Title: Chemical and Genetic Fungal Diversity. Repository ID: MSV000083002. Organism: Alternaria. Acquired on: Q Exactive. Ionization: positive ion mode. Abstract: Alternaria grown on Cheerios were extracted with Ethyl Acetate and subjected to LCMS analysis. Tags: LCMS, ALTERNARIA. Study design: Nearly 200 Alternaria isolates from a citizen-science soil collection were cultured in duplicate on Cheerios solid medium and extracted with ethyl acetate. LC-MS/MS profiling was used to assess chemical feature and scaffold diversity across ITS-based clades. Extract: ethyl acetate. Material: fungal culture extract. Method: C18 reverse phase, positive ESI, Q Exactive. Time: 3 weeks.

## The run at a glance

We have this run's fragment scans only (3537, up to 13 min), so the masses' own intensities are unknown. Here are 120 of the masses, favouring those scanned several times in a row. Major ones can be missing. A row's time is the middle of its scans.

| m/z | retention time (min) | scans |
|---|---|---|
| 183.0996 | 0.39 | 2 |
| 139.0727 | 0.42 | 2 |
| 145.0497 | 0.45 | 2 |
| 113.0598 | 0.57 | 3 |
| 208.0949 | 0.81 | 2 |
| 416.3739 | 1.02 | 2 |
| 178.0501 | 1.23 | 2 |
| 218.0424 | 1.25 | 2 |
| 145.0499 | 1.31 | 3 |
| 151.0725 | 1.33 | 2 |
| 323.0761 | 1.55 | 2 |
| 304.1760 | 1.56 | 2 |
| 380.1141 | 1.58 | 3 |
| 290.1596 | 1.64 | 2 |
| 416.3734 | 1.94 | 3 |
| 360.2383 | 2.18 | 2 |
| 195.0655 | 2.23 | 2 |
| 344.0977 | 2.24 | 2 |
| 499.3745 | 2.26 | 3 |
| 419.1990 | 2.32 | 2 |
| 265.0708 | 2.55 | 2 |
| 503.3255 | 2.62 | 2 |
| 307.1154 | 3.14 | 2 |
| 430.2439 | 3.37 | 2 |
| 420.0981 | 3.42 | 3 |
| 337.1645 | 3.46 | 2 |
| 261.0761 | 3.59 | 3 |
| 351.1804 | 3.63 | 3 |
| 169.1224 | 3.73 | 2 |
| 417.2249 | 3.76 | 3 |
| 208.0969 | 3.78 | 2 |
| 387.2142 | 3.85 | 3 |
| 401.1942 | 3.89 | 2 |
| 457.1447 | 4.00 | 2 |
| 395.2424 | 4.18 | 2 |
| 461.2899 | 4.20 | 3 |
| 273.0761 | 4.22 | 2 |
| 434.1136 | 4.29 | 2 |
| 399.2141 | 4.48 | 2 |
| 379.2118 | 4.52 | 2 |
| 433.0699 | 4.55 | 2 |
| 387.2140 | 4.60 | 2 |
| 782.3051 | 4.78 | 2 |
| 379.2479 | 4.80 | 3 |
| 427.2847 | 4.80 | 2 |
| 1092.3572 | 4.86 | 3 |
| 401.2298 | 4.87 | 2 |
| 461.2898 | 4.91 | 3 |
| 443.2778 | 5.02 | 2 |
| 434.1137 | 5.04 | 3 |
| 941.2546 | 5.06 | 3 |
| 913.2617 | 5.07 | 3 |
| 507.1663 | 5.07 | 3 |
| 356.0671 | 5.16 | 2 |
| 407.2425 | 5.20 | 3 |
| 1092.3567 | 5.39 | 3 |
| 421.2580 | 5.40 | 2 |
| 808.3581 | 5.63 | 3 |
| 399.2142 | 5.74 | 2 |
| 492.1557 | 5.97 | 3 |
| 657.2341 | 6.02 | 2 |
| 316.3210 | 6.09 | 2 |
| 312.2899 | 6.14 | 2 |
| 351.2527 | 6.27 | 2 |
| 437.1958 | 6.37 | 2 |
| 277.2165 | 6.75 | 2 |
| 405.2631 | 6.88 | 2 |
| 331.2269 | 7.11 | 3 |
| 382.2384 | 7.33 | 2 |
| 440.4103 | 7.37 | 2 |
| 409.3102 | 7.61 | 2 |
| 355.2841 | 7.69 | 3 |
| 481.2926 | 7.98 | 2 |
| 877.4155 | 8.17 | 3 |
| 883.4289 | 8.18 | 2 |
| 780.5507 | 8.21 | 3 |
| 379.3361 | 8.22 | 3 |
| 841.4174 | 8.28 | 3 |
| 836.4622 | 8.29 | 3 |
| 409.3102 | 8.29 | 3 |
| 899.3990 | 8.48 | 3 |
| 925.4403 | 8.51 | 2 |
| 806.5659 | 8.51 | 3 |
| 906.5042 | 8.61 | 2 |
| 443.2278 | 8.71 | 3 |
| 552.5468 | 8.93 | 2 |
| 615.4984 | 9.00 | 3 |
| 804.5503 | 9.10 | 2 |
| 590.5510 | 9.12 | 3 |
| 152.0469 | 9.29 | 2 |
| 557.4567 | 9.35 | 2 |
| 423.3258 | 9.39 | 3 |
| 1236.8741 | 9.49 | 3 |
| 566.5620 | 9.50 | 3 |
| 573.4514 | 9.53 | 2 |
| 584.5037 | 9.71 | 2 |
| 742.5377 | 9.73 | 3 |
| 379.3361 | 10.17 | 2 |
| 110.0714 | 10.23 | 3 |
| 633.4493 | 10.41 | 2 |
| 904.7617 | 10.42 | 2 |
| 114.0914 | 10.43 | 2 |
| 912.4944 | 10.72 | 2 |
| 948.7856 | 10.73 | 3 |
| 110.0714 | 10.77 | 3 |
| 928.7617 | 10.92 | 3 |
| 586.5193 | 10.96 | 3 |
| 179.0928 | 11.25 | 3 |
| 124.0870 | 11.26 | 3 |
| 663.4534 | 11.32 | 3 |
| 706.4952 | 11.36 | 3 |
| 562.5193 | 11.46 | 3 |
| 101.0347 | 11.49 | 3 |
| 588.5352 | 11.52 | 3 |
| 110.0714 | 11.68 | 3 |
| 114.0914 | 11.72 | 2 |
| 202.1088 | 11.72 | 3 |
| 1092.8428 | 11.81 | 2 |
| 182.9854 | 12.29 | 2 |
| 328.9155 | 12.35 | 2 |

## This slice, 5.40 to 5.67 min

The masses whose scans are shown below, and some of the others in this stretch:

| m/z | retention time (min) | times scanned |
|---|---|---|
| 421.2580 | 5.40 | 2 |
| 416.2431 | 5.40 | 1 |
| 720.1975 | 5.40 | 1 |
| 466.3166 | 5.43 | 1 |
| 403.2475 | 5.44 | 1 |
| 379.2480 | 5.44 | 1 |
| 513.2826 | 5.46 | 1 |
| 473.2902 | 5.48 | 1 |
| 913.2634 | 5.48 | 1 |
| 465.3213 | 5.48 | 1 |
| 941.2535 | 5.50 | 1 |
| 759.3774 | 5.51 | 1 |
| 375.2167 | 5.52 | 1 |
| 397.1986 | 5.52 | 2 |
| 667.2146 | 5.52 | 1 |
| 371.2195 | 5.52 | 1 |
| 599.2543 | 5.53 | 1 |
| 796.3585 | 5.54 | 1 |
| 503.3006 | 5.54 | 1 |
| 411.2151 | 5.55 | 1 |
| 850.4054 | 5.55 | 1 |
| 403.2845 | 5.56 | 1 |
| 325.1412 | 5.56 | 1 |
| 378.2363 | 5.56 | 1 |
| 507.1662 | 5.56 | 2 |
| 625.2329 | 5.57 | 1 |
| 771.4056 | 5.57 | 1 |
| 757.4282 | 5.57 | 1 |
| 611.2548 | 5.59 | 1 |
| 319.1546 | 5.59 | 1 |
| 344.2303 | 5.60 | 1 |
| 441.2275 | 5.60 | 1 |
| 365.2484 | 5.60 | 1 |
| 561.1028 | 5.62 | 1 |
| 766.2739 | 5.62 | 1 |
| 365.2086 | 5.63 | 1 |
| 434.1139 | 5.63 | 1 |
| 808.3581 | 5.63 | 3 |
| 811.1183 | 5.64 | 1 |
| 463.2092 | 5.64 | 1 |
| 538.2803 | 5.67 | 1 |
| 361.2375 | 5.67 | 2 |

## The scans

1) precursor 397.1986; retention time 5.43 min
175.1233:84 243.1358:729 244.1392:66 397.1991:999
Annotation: Likely formula C22H30O5 ([M+Na]+, ion C22H30NaO5+). Confidence 0.82. Class: Prenol lipids. Another ion of the same compound would help confirm this.
Peaks: 397.1991 = precursor; 243.1358 = C14H20NaO2+

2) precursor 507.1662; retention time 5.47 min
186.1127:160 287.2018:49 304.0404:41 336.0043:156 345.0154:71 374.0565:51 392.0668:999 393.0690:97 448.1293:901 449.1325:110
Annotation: Unknown.

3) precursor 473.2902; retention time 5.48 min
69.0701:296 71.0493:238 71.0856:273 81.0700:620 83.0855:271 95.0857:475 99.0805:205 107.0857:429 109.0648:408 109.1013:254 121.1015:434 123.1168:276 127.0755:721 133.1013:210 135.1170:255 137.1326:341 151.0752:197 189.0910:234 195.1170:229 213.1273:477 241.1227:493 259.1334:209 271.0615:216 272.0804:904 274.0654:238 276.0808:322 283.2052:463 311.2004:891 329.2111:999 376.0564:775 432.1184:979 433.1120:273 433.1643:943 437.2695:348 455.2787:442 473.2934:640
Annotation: Neutral losses: H2O to 455.2787, 2 H2O to 437.2695. Small ions: 137.1326 C10H17+, 135.1170 C10H15+, 133.1013 C10H13+, 127.0755 C7H11O2+, 123.1168 C9H15+, 121.1015 C9H13+, 109.1013 C8H13+, 109.0648 C7H9O+, 107.0857 C8H11+, 99.0805 C6H11O+, 95.0857 C7H11+, 83.0855 C6H11+, 81.0700 C6H9+, 71.0856 C5H11+, 71.0493 C4H7O+, 69.0701 C5H9+.

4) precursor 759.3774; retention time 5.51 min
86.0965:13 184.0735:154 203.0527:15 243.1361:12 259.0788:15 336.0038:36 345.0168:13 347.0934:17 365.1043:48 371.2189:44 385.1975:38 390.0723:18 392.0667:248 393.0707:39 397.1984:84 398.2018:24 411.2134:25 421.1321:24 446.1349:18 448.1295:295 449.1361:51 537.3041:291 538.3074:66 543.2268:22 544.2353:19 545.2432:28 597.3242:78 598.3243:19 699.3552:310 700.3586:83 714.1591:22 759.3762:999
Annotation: Neutral losses: C2H4O2 to 699.3552, C6H10O5 to 597.3242.

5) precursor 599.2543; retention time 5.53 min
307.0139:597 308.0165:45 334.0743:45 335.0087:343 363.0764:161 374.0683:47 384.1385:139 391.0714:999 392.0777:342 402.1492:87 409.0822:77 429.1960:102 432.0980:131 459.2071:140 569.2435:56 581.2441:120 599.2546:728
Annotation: Candidate ion formulas, none certain: C30H39N4O7S+ 0.11. Neutral losses: H2O to 581.2441.

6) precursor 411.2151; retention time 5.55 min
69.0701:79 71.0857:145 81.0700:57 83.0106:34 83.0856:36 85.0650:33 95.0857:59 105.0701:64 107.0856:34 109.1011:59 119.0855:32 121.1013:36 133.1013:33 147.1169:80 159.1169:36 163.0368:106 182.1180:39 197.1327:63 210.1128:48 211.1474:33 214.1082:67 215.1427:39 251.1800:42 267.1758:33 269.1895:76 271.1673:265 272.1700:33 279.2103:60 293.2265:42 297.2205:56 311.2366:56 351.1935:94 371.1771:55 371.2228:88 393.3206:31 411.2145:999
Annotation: Likely formula C23H32O5 ([M+Na]+, ion C23H32NaO5+). Confidence 0.86.
Peaks: 411.2145 = precursor; 371.2228 = C23H31O4+ (loss of HNaO); 351.1935 = C21H28NaO3+ (loss of C2H4O2); 293.2265 = C22H29+; 279.2103 = C21H27+; 271.1673 = C16H24NaO2+; 269.1895 = C19H25O+; 251.1800 = C19H23+; 215.1427 = C15H19O+; 211.1474 = C16H19+; 197.1327 = C15H17+; 163.0368 = C7H8NaO3+; 159.1169 = C12H15+; 147.1169 = C11H15+; 133.1013 = C10H13+; 121.1013 = C9H13+; 119.0855 = C9H11+; 109.1011 = C8H13+; 107.0856 = C8H11+; 105.0701 = C8H9+; 95.0857 = C7H11+; 85.0650 = C5H9O+; 83.0856 = C6H11+; 83.0106 = C2H4NaO2+; 81.0700 = C6H9+; 71.0857 = C5H11+; 69.0701 = C5H9+

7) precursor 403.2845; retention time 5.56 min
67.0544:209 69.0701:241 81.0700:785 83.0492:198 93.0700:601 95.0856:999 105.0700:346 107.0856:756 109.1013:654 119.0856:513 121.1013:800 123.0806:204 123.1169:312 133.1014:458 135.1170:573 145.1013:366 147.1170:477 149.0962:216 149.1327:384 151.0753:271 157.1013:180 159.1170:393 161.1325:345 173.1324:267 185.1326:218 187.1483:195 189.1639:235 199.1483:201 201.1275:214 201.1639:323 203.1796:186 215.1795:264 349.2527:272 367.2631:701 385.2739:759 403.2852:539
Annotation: Tentatively terpestacin, CC1=CCC2(C)C(=O)C(O)=C(C(C)CO)C2CC=C(C)C(O)CCC(C)=CCC1 (C25H38O4, [M+H]+). Confidence 0.51.
Ranked candidates for C25H38O4 [M+H]+: 0.51 terpestacin, CC1=CCC2(C)C(=O)C(O)=C(C(C)CO)C2CC=C(C)C(O)CCC(C)=CCC1; 0.49 none of these
Peaks: 403.2852 = precursor; 385.2739 = C25H37O3+ (loss of H2O); 367.2631 = C25H35O2+ (loss of 2 H2O); 349.2527 = C25H33O+ (loss of 3 H2O); 215.1795 = C16H23+; 203.1796 = C15H23+; 201.1639 = C15H21+; 201.1275 = C14H17O+; 199.1483 = C15H19+; 189.1639 = C14H21+; 187.1483 = C14H19+; 185.1326 = C14H17+; 173.1324 = C13H17+; 161.1325 = C12H17+; 159.1170 = C12H15+; 157.1013 = C12H13+; 151.0753 = C9H11O2+; 149.1327 = C11H17+; 149.0962 = C10H13O+; 147.1170 = C11H15+; 145.1013 = C11H13+; 135.1170 = C10H15+; 133.1014 = C10H13+; 123.1169 = C9H15+; 123.0806 = C8H11O+; 121.1013 = C9H13+; 119.0856 = C9H11+; 109.1013 = C8H13+; 107.0856 = C8H11+; 105.0700 = C8H9+; 95.0856 = C7H11+; 93.0700 = C7H9+; 83.0492 = C5H7O+; 81.0700 = C6H9+; 69.0701 = C5H9+; 67.0544 = C5H7+

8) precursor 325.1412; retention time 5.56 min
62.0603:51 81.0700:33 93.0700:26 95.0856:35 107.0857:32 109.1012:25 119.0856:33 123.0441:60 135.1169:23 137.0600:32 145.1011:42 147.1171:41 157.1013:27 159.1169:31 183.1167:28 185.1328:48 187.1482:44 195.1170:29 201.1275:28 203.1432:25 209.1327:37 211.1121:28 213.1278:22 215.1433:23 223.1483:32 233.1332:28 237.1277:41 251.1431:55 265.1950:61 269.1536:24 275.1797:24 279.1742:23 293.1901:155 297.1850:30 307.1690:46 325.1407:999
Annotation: Likely formula C18H22O4 ([M+Na]+, ion C18H22NaO4+). Another ion of the same compound would help confirm this. Confidence 0.88.
Peaks: 325.1407 = precursor; 251.1431 = C18H19O+; 237.1277 = C17H17O+; 233.1332 = C18H17+; 223.1483 = C17H19+; 215.1433 = C15H19O+; 213.1278 = C15H17O+; 211.1121 = C15H15O+; 209.1327 = C16H17+; 203.1432 = C14H19O+; 201.1275 = C14H17O+; 195.1170 = C15H15+; 187.1482 = C14H19+; 185.1328 = C14H17+; 183.1167 = C14H15+; 159.1169 = C12H15+; 157.1013 = C12H13+; 147.1171 = C11H15+; 145.1011 = C11H13+; 137.0600 = C8H9O2+; 135.1169 = C10H15+; 123.0441 = C7H7O2+; 119.0856 = C9H11+; 109.1012 = C8H13+; 107.0857 = C8H11+; 95.0856 = C7H11+; 93.0700 = C7H9+; 81.0700 = C6H9+

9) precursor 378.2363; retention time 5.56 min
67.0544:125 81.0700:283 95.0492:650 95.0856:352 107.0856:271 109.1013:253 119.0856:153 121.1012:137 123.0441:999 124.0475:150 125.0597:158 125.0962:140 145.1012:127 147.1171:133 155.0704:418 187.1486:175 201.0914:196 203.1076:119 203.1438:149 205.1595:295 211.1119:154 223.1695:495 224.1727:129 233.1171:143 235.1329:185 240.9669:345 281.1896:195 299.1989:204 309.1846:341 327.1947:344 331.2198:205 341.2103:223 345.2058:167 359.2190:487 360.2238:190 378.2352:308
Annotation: Small ions: 155.0704 C8H11O3+, 147.1171 C11H15+, 145.1012 C11H13+, 125.0962 C8H13O+, 125.0597 C7H9O2+, 123.0441 C7H7O2+, 121.1012 C9H13+, 119.0856 C9H11+, 109.1013 C8H13+, 107.0856 C8H11+, 95.0856 C7H11+, 95.0492 C6H7O+, 81.0700 C6H9+, 67.0544 C5H7+.

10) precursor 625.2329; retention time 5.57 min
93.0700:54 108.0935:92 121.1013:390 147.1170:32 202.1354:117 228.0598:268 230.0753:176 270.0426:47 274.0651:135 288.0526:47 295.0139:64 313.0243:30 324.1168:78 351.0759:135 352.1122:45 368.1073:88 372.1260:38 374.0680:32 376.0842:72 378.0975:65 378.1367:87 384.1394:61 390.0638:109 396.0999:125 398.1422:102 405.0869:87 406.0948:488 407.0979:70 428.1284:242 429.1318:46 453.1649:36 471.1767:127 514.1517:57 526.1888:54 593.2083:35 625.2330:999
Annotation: Small ions: 147.1170 C11H15+, 121.1013 C9H13+, 93.0700 C7H9+.

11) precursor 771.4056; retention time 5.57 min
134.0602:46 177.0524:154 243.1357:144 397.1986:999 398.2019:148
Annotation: Comes out with scan 1, and together they fit one molecule, C22H30O5, as [M+Na]+ there and [2M+Na]+ here. So this ion is probably C44H60NaO10+.
Peaks: 397.1986 = C22H30NaO5+; 243.1357 = C14H20NaO2+; 177.0524 = C8H10NaO3+

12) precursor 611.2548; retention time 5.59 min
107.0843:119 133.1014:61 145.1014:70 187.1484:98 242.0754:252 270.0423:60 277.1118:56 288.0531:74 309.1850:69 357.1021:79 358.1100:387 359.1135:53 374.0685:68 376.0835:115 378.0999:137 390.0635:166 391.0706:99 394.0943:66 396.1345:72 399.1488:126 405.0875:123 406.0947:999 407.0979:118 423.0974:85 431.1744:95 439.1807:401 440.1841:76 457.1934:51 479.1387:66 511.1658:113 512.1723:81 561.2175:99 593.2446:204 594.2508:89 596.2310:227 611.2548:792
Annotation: Neutral losses: H2O to 593.2446. Small ions: 145.1014 C11H13+, 133.1014 C10H13+.

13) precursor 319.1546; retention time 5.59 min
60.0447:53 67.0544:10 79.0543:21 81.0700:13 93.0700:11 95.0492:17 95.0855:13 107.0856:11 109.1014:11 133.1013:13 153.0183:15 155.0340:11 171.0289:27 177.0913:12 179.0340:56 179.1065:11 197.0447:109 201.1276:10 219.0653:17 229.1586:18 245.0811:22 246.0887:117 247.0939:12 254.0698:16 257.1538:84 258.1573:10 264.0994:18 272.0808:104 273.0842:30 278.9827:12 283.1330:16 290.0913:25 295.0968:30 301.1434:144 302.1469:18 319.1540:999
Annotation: Likely formula C18H22O5 ([M+H]+, ion C18H23O5+). Confidence 0.81.
Peaks: 319.1540 = precursor; 301.1434 = C18H21O4+ (loss of H2O); 283.1330 = C18H19O3+ (loss of 2 H2O); 264.0994 = C14H16O5+•; 257.1538 = C17H21O2+ (loss of CH2O3); 246.0887 = C14H14O4+•; 245.0811 = C14H13O4+ (loss of C4H10O); 229.1586 = C16H21O+ (loss of C2H2O4); 219.0653 = C12H11O4+; 201.1276 = C14H17O+; 197.0447 = C9H9O5+; 179.1065 = C11H15O2+; 179.0340 = C9H7O4+; 177.0913 = C11H13O2+; 171.0289 = C7H7O5+; 155.0340 = C7H7O4+; 153.0183 = C7H5O4+; 133.1013 = C10H13+; 109.1014 = C8H13+; 107.0856 = C8H11+; 95.0855 = C7H11+; 95.0492 = C6H7O+; 93.0700 = C7H9+; 81.0700 = C6H9+; 79.0543 = C6H7+; 67.0544 = C5H7+

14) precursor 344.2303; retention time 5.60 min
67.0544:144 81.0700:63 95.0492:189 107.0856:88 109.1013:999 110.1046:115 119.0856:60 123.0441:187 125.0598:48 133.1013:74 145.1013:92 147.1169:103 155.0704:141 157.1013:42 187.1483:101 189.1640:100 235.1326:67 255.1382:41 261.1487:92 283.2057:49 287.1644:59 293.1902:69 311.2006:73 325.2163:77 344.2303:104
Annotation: The ion is C22H31O3+. What was isolated is the M+1 isotope of that ion. Confidence 0.98.

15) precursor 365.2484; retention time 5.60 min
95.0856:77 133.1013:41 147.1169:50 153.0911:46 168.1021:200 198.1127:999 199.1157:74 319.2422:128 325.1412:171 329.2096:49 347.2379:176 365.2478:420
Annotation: Tentative composition C25H33O2+. Some main peaks are unassigned, so the spectrum may be mixed.

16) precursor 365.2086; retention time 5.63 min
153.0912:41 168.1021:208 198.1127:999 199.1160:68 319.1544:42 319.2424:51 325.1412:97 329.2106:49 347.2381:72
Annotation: Tentative composition C22H30NaO3+. Another ion of the same compound would help confirm this. Some main peaks are unassigned, so the spectrum may be mixed.

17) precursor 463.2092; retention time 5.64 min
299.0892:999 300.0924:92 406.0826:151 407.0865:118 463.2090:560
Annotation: Tentative composition C26H32NaO6+. A better scan would help confirm this. Confidence 0.82.
Peaks: 463.2090 = precursor; 299.0892 = C15H16NaO5+

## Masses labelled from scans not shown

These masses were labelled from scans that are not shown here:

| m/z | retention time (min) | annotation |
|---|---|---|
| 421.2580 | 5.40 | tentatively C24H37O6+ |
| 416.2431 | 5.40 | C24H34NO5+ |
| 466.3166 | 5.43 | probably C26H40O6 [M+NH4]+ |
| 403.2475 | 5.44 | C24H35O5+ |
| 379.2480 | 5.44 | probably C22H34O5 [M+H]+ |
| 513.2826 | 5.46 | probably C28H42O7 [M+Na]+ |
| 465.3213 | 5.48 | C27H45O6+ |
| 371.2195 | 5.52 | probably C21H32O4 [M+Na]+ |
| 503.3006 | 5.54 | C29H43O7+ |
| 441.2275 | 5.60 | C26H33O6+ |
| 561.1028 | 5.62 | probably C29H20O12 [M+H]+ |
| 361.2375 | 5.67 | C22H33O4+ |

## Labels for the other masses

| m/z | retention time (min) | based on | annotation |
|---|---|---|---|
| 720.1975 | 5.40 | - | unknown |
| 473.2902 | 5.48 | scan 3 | unknown |
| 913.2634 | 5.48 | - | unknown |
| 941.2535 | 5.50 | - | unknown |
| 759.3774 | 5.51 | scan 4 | unknown |
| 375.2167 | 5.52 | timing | probably [M+H]+ of the molecule that gives 397.1986 (C22H30O5) |
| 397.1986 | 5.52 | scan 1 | probably C22H30O5 [M+Na]+ |
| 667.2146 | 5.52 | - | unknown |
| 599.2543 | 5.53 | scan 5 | unknown |
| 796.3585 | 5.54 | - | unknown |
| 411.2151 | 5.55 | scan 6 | probably C23H32O5 [M+Na]+ |
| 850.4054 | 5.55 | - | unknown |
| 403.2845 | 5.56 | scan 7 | tentatively terpestacin, C25H38O4 [M+H]+ |
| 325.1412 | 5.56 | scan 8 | probably C18H22O4 [M+Na]+ |
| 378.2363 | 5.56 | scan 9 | unknown |
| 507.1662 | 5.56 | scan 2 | unknown |
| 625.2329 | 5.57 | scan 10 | unknown |
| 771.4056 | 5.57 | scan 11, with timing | probably [2M+Na]+ of the molecule that gives 397.1986 (C22H30O5) |
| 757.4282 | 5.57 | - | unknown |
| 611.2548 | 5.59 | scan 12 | unknown |
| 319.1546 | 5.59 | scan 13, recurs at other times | probably C18H22O5 [M+H]+ (perhaps background, or a peak's tail) |
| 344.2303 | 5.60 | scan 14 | perhaps an isotope peak of C22H31O3+ |
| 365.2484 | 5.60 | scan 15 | tentatively C25H33O2+ (the spectrum may be mixed) |
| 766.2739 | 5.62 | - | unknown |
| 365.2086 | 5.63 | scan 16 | tentatively C22H30NaO3+ (the spectrum may be mixed) |
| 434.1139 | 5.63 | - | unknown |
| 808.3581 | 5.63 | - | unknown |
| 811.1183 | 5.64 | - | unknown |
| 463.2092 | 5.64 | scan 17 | tentatively C26H32NaO6+ |
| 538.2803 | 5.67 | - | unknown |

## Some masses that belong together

- At 5.52 min, 3 masses probably come from one molecule, C22H30O5: 397.1986 [M+Na]+, 375.2167 [M+H]+ and 771.4056 [2M+Na]+.